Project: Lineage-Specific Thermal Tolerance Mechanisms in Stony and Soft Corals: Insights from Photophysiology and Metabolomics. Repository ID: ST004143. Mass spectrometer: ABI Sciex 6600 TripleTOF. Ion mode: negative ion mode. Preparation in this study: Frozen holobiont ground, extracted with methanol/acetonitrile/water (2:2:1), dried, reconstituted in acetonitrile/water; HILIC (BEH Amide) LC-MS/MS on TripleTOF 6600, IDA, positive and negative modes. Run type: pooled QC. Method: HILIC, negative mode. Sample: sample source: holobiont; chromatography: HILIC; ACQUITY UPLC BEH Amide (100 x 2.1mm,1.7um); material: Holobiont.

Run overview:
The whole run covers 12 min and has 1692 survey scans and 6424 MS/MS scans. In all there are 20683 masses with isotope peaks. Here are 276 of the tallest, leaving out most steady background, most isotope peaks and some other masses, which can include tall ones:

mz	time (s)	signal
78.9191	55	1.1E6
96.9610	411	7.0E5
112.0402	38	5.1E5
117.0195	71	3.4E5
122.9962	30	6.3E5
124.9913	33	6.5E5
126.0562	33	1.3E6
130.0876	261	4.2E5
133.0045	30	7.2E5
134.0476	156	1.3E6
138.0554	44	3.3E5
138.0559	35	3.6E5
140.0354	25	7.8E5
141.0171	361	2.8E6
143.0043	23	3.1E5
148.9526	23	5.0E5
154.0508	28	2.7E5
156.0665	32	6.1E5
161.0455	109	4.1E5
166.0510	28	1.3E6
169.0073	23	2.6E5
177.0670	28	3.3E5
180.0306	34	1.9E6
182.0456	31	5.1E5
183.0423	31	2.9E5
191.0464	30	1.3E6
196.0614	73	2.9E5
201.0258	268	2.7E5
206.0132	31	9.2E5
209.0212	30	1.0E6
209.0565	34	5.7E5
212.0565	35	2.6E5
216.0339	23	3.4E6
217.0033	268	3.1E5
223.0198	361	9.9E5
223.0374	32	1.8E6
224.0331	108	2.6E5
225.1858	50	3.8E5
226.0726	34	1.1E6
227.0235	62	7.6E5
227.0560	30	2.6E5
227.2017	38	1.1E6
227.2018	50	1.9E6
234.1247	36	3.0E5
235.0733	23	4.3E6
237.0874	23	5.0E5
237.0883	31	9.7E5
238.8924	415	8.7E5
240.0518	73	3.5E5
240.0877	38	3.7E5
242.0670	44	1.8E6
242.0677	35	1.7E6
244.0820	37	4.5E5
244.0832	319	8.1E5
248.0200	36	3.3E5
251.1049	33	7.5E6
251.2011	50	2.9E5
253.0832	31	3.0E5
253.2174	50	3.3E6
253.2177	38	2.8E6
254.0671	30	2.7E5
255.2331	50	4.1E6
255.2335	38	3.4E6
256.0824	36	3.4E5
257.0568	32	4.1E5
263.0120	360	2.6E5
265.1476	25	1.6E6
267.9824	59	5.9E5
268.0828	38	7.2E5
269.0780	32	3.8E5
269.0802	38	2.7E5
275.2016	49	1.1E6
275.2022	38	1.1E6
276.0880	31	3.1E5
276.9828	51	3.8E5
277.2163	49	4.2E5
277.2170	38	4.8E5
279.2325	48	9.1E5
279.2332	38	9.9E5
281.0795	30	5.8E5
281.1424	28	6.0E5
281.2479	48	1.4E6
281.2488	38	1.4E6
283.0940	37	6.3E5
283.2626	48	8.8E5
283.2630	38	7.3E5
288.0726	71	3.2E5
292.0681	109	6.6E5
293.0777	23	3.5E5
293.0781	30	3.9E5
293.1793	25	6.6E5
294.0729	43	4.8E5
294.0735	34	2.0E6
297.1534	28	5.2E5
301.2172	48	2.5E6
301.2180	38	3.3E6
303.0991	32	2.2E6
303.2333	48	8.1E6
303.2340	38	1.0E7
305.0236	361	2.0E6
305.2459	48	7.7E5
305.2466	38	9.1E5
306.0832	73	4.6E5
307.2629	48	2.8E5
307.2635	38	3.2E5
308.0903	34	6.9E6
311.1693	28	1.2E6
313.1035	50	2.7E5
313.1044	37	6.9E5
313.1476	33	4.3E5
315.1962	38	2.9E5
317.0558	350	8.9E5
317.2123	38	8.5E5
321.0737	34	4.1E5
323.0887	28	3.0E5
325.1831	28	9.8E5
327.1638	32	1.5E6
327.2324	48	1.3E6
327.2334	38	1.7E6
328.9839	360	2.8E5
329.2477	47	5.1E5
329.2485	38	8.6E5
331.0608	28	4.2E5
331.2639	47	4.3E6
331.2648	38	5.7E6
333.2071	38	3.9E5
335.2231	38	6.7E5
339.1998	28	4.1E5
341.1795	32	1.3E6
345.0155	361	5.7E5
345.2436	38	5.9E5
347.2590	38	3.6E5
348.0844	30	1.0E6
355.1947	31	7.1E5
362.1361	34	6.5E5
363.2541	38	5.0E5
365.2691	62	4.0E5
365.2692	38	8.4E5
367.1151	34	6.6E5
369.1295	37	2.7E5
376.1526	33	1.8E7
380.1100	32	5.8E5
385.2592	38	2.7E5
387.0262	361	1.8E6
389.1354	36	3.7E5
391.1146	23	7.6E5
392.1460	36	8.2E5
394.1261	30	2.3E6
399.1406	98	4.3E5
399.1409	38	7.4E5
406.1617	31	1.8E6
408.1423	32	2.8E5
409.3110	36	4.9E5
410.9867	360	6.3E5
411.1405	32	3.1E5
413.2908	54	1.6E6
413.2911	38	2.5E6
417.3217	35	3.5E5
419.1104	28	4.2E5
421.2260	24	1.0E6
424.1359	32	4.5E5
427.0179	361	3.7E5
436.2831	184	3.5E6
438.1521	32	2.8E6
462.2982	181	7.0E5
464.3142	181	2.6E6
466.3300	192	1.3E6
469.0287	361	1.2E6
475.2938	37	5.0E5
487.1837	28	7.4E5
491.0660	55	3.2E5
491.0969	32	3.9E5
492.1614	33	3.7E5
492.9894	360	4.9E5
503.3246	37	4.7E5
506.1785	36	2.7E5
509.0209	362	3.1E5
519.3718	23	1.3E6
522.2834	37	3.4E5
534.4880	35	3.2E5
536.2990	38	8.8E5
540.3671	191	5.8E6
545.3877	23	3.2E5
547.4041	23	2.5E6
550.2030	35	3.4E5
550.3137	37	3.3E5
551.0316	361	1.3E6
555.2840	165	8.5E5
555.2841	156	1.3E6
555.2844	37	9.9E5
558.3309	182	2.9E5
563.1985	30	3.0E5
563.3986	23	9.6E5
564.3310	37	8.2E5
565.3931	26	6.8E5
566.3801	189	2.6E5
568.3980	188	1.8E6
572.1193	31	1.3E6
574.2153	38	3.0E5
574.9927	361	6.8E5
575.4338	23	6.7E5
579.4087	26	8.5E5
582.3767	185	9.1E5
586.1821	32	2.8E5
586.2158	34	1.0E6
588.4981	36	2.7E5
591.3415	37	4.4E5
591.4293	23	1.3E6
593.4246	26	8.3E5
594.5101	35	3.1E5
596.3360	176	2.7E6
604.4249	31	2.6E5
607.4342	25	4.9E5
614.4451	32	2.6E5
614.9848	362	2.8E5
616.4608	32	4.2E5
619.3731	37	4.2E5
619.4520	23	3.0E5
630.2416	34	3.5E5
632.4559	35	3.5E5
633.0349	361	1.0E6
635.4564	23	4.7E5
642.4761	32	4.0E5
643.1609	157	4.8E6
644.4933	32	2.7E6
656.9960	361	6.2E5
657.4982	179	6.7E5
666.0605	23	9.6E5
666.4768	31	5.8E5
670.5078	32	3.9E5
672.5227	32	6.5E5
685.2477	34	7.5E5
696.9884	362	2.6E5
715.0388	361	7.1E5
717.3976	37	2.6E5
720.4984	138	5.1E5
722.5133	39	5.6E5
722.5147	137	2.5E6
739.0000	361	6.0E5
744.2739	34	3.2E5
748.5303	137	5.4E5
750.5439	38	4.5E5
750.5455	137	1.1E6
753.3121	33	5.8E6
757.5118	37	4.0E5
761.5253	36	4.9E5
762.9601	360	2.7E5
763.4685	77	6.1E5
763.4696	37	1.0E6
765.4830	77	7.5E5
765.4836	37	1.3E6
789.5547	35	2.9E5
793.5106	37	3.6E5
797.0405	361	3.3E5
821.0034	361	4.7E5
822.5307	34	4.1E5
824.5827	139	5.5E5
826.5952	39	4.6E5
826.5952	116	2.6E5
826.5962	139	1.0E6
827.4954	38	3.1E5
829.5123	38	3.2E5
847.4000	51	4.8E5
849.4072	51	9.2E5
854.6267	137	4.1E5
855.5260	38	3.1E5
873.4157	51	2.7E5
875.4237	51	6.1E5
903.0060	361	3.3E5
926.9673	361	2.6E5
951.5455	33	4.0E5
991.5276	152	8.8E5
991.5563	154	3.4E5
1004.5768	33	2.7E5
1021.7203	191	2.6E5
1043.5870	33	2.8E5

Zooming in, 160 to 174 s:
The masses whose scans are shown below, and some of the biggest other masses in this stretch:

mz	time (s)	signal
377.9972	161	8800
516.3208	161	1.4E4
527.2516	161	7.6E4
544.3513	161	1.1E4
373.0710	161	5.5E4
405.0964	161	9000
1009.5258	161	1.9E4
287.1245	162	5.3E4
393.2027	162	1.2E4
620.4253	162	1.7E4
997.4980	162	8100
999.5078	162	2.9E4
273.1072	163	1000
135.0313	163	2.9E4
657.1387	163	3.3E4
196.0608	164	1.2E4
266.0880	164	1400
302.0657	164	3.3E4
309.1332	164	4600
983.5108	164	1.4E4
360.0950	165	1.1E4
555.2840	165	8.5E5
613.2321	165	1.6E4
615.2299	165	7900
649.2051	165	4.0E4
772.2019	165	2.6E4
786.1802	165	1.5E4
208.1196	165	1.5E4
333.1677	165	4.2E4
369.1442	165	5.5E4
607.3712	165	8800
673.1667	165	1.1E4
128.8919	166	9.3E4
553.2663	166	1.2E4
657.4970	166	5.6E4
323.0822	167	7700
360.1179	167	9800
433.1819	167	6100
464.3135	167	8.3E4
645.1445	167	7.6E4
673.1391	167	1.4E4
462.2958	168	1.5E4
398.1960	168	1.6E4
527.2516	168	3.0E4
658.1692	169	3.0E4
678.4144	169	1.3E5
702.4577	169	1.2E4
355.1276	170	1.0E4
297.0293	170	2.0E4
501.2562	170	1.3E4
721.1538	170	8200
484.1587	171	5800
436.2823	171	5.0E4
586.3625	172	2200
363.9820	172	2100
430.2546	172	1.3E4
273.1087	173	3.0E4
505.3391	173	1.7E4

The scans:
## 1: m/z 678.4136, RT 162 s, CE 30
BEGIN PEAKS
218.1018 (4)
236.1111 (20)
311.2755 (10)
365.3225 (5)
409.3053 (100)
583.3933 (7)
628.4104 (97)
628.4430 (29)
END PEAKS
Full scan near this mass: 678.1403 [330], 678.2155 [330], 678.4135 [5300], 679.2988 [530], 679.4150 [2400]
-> [M+Cl]- of C38H61NO7; a weak lead is CCC=CCC=CCC=CCC=CCC=CCC=CCC=CCCCCCC(=O)OCC(O)COC(OCC[N+](C)(C)C)C(=O)[O-] or something close to it.

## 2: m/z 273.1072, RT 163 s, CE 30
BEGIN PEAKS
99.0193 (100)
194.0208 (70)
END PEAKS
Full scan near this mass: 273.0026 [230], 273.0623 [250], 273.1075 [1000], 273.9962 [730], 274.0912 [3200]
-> C11H17N2O6-; most likely C11H18N2O6 as [M-H]-. No structure assigned. (p = 0.74). Class: Carboxylic acids and derivatives. A better scan would help confirm this.
Peak assignments: 99.0193 C3H3N2O2- (C8H14O4 lost)

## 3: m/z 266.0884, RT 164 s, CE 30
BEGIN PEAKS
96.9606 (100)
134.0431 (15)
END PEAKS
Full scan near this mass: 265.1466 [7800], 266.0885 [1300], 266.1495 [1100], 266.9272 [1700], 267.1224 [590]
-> Composition C10H12N5O4-; not identified further. A better scan would help confirm this. Some main peaks are unassigned, so the spectrum may be mixed. The spectrum may be mixed.

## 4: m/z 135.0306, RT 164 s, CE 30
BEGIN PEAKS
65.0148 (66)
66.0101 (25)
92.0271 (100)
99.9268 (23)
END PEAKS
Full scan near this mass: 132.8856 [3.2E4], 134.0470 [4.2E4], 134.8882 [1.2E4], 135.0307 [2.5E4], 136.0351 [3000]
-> Composition C5H3N4O-; not identified further. Some main peaks are unassigned, so the spectrum may be mixed.

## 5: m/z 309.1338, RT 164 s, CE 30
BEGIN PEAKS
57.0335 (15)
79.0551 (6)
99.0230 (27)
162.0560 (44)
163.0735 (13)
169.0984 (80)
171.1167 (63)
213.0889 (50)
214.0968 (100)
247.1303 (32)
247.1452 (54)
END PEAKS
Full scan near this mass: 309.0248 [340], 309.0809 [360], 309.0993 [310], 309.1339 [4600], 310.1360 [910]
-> Losses from the precursor: C6H10O4 to 163.0735. By mass alone: 57.0335 C3H5O-.

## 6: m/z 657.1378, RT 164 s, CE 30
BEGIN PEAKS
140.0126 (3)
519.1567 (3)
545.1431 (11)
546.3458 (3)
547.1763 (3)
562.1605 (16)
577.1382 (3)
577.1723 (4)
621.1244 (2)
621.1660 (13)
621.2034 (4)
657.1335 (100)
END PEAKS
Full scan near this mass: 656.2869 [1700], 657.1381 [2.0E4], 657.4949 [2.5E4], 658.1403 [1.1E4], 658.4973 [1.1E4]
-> Ranked ion formulas (unconfirmed): C29H34ClO13S- 0.08. The spectrum may be mixed.

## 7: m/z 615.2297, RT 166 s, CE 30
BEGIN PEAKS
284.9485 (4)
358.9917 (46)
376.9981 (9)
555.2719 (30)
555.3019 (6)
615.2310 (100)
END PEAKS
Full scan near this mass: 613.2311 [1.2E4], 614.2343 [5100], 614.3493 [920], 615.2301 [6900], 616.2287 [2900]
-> Tentative composition C28H39O15-. (p = 0.51).
Peak assignments: 615.2310 C28H39O15- (precursor) | 376.9981 C12H9O14- | 358.9917 C12H7O13-

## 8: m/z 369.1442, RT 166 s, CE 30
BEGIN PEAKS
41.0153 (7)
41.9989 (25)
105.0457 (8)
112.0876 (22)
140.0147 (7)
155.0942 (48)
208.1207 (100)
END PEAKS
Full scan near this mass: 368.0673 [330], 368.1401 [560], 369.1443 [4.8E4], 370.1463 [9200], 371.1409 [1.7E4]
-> Ranked ion formulas (unconfirmed): C20H21N2O5- 0.29; C14H26ClN2O7- 0.11.

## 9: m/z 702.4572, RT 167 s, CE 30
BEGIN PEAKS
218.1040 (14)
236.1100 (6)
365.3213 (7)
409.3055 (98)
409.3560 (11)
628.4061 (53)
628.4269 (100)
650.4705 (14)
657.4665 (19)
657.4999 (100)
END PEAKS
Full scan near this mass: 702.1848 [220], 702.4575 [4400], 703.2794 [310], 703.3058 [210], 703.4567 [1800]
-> Appears at about the same time as scan 1, and together they fit one molecule, C38H61NO7, as [M+Cl]- there and [M+CH3COO]- here. The ion is then C40H64NO9-.
Peak assignments: 365.3213 C27H41- | 218.1040 C9H16NO5-
Ranked candidates for C38H61NO7 [M+CH3COO]-: CCC=CCC=CCC=CCC=CCC=CCC=CCC=CCCCCCC(=O)OCC(O)COC(OCC[N+](C)(C)C)C(=O)[O-] 0.30 | other 0.70

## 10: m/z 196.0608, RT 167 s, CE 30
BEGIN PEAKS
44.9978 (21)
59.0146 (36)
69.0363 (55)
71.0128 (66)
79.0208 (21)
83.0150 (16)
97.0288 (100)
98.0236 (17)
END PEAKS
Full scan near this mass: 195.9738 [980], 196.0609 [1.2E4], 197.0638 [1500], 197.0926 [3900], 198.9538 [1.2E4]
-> Composition C9H10NO4-; not identified further. (p = 0.90).
Peak assignments: 98.0236 C4H4NO2- (C5H6O2 lost) | 97.0288 C5H5O2- (C4H5NO2 lost) | 83.0150 C4H3O2- (C5H7NO2 lost) | 71.0128 C3H3O2- (C6H7NO2 lost) | 59.0146 C2H3O2- (C7H7NO2 lost) | 44.9978 CHO2- (C8H9NO2 lost)

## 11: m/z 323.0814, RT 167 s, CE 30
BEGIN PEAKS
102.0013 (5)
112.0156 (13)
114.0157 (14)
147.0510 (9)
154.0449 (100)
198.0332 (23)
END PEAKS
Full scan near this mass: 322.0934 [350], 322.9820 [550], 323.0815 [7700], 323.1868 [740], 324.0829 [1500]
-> Ranked ion formulas (unconfirmed): C13H15N4O4S- 0.73. Top candidate: [M-H]- of C13H16N4O4S. If C13H15N4O4S-: fragments: 198.0332 C7H8N3O2S-, 154.0449 C6H8N3S-, 112.0156 C3H2N3O2-, 102.0013 C3H4NOS-.

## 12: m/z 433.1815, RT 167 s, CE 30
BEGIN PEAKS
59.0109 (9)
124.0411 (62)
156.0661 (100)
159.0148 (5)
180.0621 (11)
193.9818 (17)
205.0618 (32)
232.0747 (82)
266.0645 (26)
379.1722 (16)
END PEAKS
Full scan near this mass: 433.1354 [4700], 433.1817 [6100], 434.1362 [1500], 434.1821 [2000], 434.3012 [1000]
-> Ranked ion formulas (unconfirmed): C18H29N2O10- 0.24.

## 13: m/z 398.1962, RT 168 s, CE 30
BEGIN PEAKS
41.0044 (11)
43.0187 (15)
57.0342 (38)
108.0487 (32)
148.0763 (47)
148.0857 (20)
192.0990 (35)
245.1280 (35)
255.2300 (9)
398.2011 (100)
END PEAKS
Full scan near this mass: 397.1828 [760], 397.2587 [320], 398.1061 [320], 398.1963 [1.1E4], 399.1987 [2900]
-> By mass alone: 57.0342 C3H5O-, 43.0187 C2H3O-, 41.0044 C2HO-.

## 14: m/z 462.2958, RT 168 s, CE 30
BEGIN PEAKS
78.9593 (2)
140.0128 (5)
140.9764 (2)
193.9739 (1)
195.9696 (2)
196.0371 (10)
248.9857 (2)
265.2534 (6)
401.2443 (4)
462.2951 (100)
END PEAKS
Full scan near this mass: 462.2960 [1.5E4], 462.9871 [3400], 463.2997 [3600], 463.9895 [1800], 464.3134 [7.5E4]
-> Composition C23H45NO6P-; not identified further. (p = 0.99). Class: Glycerophospholipids.
Peak assignments: 462.2951 C23H45NO6P- (precursor) | 401.2443 C21H38O5P- (C2H7NO lost) | 265.2534 C18H33O- (C5H12NO5P lost) | 196.0371 C5H11NO5P- | 78.9593 O3P-

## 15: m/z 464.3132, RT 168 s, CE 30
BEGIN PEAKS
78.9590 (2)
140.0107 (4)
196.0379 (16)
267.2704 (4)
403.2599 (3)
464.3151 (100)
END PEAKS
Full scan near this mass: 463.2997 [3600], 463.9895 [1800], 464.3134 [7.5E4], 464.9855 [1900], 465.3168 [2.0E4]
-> Composition C23H47NO6P-; not identified further. (p = 1.00). Class: Glycerophospholipids.
Peak assignments: 464.3151 C23H47NO6P- (precursor) | 403.2599 C21H40O5P- (C2H7NO lost) | 267.2704 C18H35O- (C5H12NO5P lost) | 196.0379 C5H11NO5P- | 140.0107 C2H7NO4P- | 78.9590 O3P-

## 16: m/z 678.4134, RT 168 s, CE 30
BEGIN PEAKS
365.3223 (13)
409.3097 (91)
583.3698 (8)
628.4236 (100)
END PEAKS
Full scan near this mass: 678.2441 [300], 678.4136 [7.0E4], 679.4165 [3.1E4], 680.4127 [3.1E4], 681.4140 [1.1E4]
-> [M+Cl]- of C38H61NO7; a weak lead is CCC=CCC=CCC=CCC=CCC=CCC=CCC=CCCCCCC(=O)OCC(O)COC(OCC[N+](C)(C)C)C(=O)[O-] or something close to it. (p = 0.66).
Peak assignments: 628.4236 C37H58NO7- (CH3Cl lost) | 365.3223 C27H41-

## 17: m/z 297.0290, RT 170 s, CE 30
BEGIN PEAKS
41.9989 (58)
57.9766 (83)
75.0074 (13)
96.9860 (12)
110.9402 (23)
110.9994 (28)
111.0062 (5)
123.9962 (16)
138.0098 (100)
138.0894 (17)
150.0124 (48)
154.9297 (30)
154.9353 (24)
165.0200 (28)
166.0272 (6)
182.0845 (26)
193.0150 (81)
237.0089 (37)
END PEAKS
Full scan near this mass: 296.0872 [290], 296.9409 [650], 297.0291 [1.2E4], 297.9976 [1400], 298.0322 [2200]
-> Losses from the precursor: C2H4O2 to 237.0089. By mass alone: 75.0074 C2H3O3-. Ranked ion formulas (unconfirmed): C10H9N4O5S- 0.35.

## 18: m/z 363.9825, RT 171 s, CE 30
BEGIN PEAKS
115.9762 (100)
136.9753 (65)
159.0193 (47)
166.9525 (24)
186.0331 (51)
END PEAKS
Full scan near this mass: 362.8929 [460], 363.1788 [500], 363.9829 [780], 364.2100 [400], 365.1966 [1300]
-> Reads as inorganic or metal-containing ion. A better scan would help confirm this. (p = 0.78) The spectrum may be mixed.

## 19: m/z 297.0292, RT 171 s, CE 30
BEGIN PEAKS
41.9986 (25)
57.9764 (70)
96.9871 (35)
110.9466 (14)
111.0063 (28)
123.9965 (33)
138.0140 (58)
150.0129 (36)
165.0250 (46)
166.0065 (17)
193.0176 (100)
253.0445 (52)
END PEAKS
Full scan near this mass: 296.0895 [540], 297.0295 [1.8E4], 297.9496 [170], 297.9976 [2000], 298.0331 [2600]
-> Ranked ion formulas (unconfirmed): C10H9N4O5S- 0.63. Top candidate: [M-H]- of C10H10N4O5S. If C10H9N4O5S-: fragments: 166.0065 C6H4N3OS-, 150.0129 C6H4N3S-, 123.9965 C4H2N3S-, 96.9871 C3HN2S-, 57.9764 CNS-, 41.9986 CNO-.

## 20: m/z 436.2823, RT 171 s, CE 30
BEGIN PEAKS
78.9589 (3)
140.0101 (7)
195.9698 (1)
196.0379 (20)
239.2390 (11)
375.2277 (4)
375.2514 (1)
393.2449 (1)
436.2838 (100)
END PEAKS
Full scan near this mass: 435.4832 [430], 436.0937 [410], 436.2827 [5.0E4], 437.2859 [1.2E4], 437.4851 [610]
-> Composition C21H43NO6P-; not identified further. (p = 1.00). Class: Glycerophospholipids.
Peak assignments: 436.2838 C21H43NO6P- (precursor) | 375.2277 C19H36O5P- (C2H7NO lost) | 239.2390 C16H31O- (C5H12NO5P lost) | 196.0379 C5H11NO5P- | 140.0101 C2H7NO4P- | 78.9589 O3P-

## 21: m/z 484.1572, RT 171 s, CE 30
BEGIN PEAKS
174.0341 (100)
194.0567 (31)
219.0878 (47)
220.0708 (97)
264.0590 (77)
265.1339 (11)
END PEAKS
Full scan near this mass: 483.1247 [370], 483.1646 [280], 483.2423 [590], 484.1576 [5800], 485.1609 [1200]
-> Ranked ion formulas (unconfirmed): C23H31ClNO6S- 0.11.

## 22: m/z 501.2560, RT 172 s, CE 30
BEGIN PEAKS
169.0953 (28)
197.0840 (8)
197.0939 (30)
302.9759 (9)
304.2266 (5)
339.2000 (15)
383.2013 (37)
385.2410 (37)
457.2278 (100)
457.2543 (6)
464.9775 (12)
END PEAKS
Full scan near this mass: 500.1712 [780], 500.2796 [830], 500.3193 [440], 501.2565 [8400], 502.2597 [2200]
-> Losses from the precursor: C6H10O5 to 339.2000. Ranked ion formulas (unconfirmed): C22H37N4O9- 0.14.

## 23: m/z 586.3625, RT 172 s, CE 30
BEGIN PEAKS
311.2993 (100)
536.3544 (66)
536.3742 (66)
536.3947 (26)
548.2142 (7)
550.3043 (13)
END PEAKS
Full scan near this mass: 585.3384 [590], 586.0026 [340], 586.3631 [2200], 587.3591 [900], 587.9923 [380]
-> Tentative composition C28H58ClNO7P-. A better scan would help confirm this. Some main peaks are unassigned, so the spectrum may be mixed.

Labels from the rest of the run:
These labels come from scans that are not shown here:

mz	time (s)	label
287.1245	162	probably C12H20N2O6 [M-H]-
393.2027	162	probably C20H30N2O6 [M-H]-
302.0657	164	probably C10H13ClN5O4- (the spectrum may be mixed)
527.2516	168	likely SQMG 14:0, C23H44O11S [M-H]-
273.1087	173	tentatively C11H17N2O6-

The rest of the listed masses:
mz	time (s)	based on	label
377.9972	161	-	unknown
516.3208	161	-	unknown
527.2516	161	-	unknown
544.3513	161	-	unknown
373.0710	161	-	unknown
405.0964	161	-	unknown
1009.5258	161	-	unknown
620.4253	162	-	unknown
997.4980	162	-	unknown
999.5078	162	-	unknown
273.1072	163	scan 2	probably C11H18N2O6 [M-H]-
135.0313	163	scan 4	probably C5H3N4O- (the spectrum may be mixed)
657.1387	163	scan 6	unknown
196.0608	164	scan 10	C9H10NO4-
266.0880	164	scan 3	probably C10H12N5O4- (the spectrum may be mixed)
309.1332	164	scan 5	unknown
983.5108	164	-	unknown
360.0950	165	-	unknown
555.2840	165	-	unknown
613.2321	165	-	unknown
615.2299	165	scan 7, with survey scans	probably an isotope peak of 613.2321, and not the ion that its scan alone suggests
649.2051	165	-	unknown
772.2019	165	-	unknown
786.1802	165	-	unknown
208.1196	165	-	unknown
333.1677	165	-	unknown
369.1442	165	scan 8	unknown
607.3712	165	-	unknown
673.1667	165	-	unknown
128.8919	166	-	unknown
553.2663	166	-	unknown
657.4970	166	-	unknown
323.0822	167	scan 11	unknown
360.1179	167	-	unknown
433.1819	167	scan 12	unknown
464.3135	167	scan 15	C23H47NO6P-
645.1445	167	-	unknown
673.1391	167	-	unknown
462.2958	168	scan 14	C23H45NO6P-
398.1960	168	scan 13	unknown
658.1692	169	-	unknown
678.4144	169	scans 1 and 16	tentatively CCC=CCC=CCC=CCC=CCC=CCC=CCC=CCCCCCC(=O)OCC(O)COC(OCC[N+](C)(C)C)C(=O)[O-] or an isomer, C38H61NO7 [M+Cl]-
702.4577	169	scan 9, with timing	probably [M+CH3COO]- of the molecule that gives 678.4144 (C38H61NO7)
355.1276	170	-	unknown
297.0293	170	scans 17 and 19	unknown
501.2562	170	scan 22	unknown
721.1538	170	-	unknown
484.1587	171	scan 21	unknown
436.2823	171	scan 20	C21H43NO6P-
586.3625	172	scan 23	tentatively C28H58ClNO7P- (the spectrum may be mixed)
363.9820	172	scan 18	probably an inorganic or metal-containing ion
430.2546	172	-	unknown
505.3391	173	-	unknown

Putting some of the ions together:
- At 169 s, 2 masses probably come from one molecule, tentatively CCC=CCC=CCC=CCC=CCC=CCC=CCC=CCCCCCC(=O)OCC(O)COC(OCC[N+](C)(C)C)C(=O)[O-] or an isomer (C38H61NO7): 678.4144 [M+Cl]- and 702.4577 [M+CH3COO]-.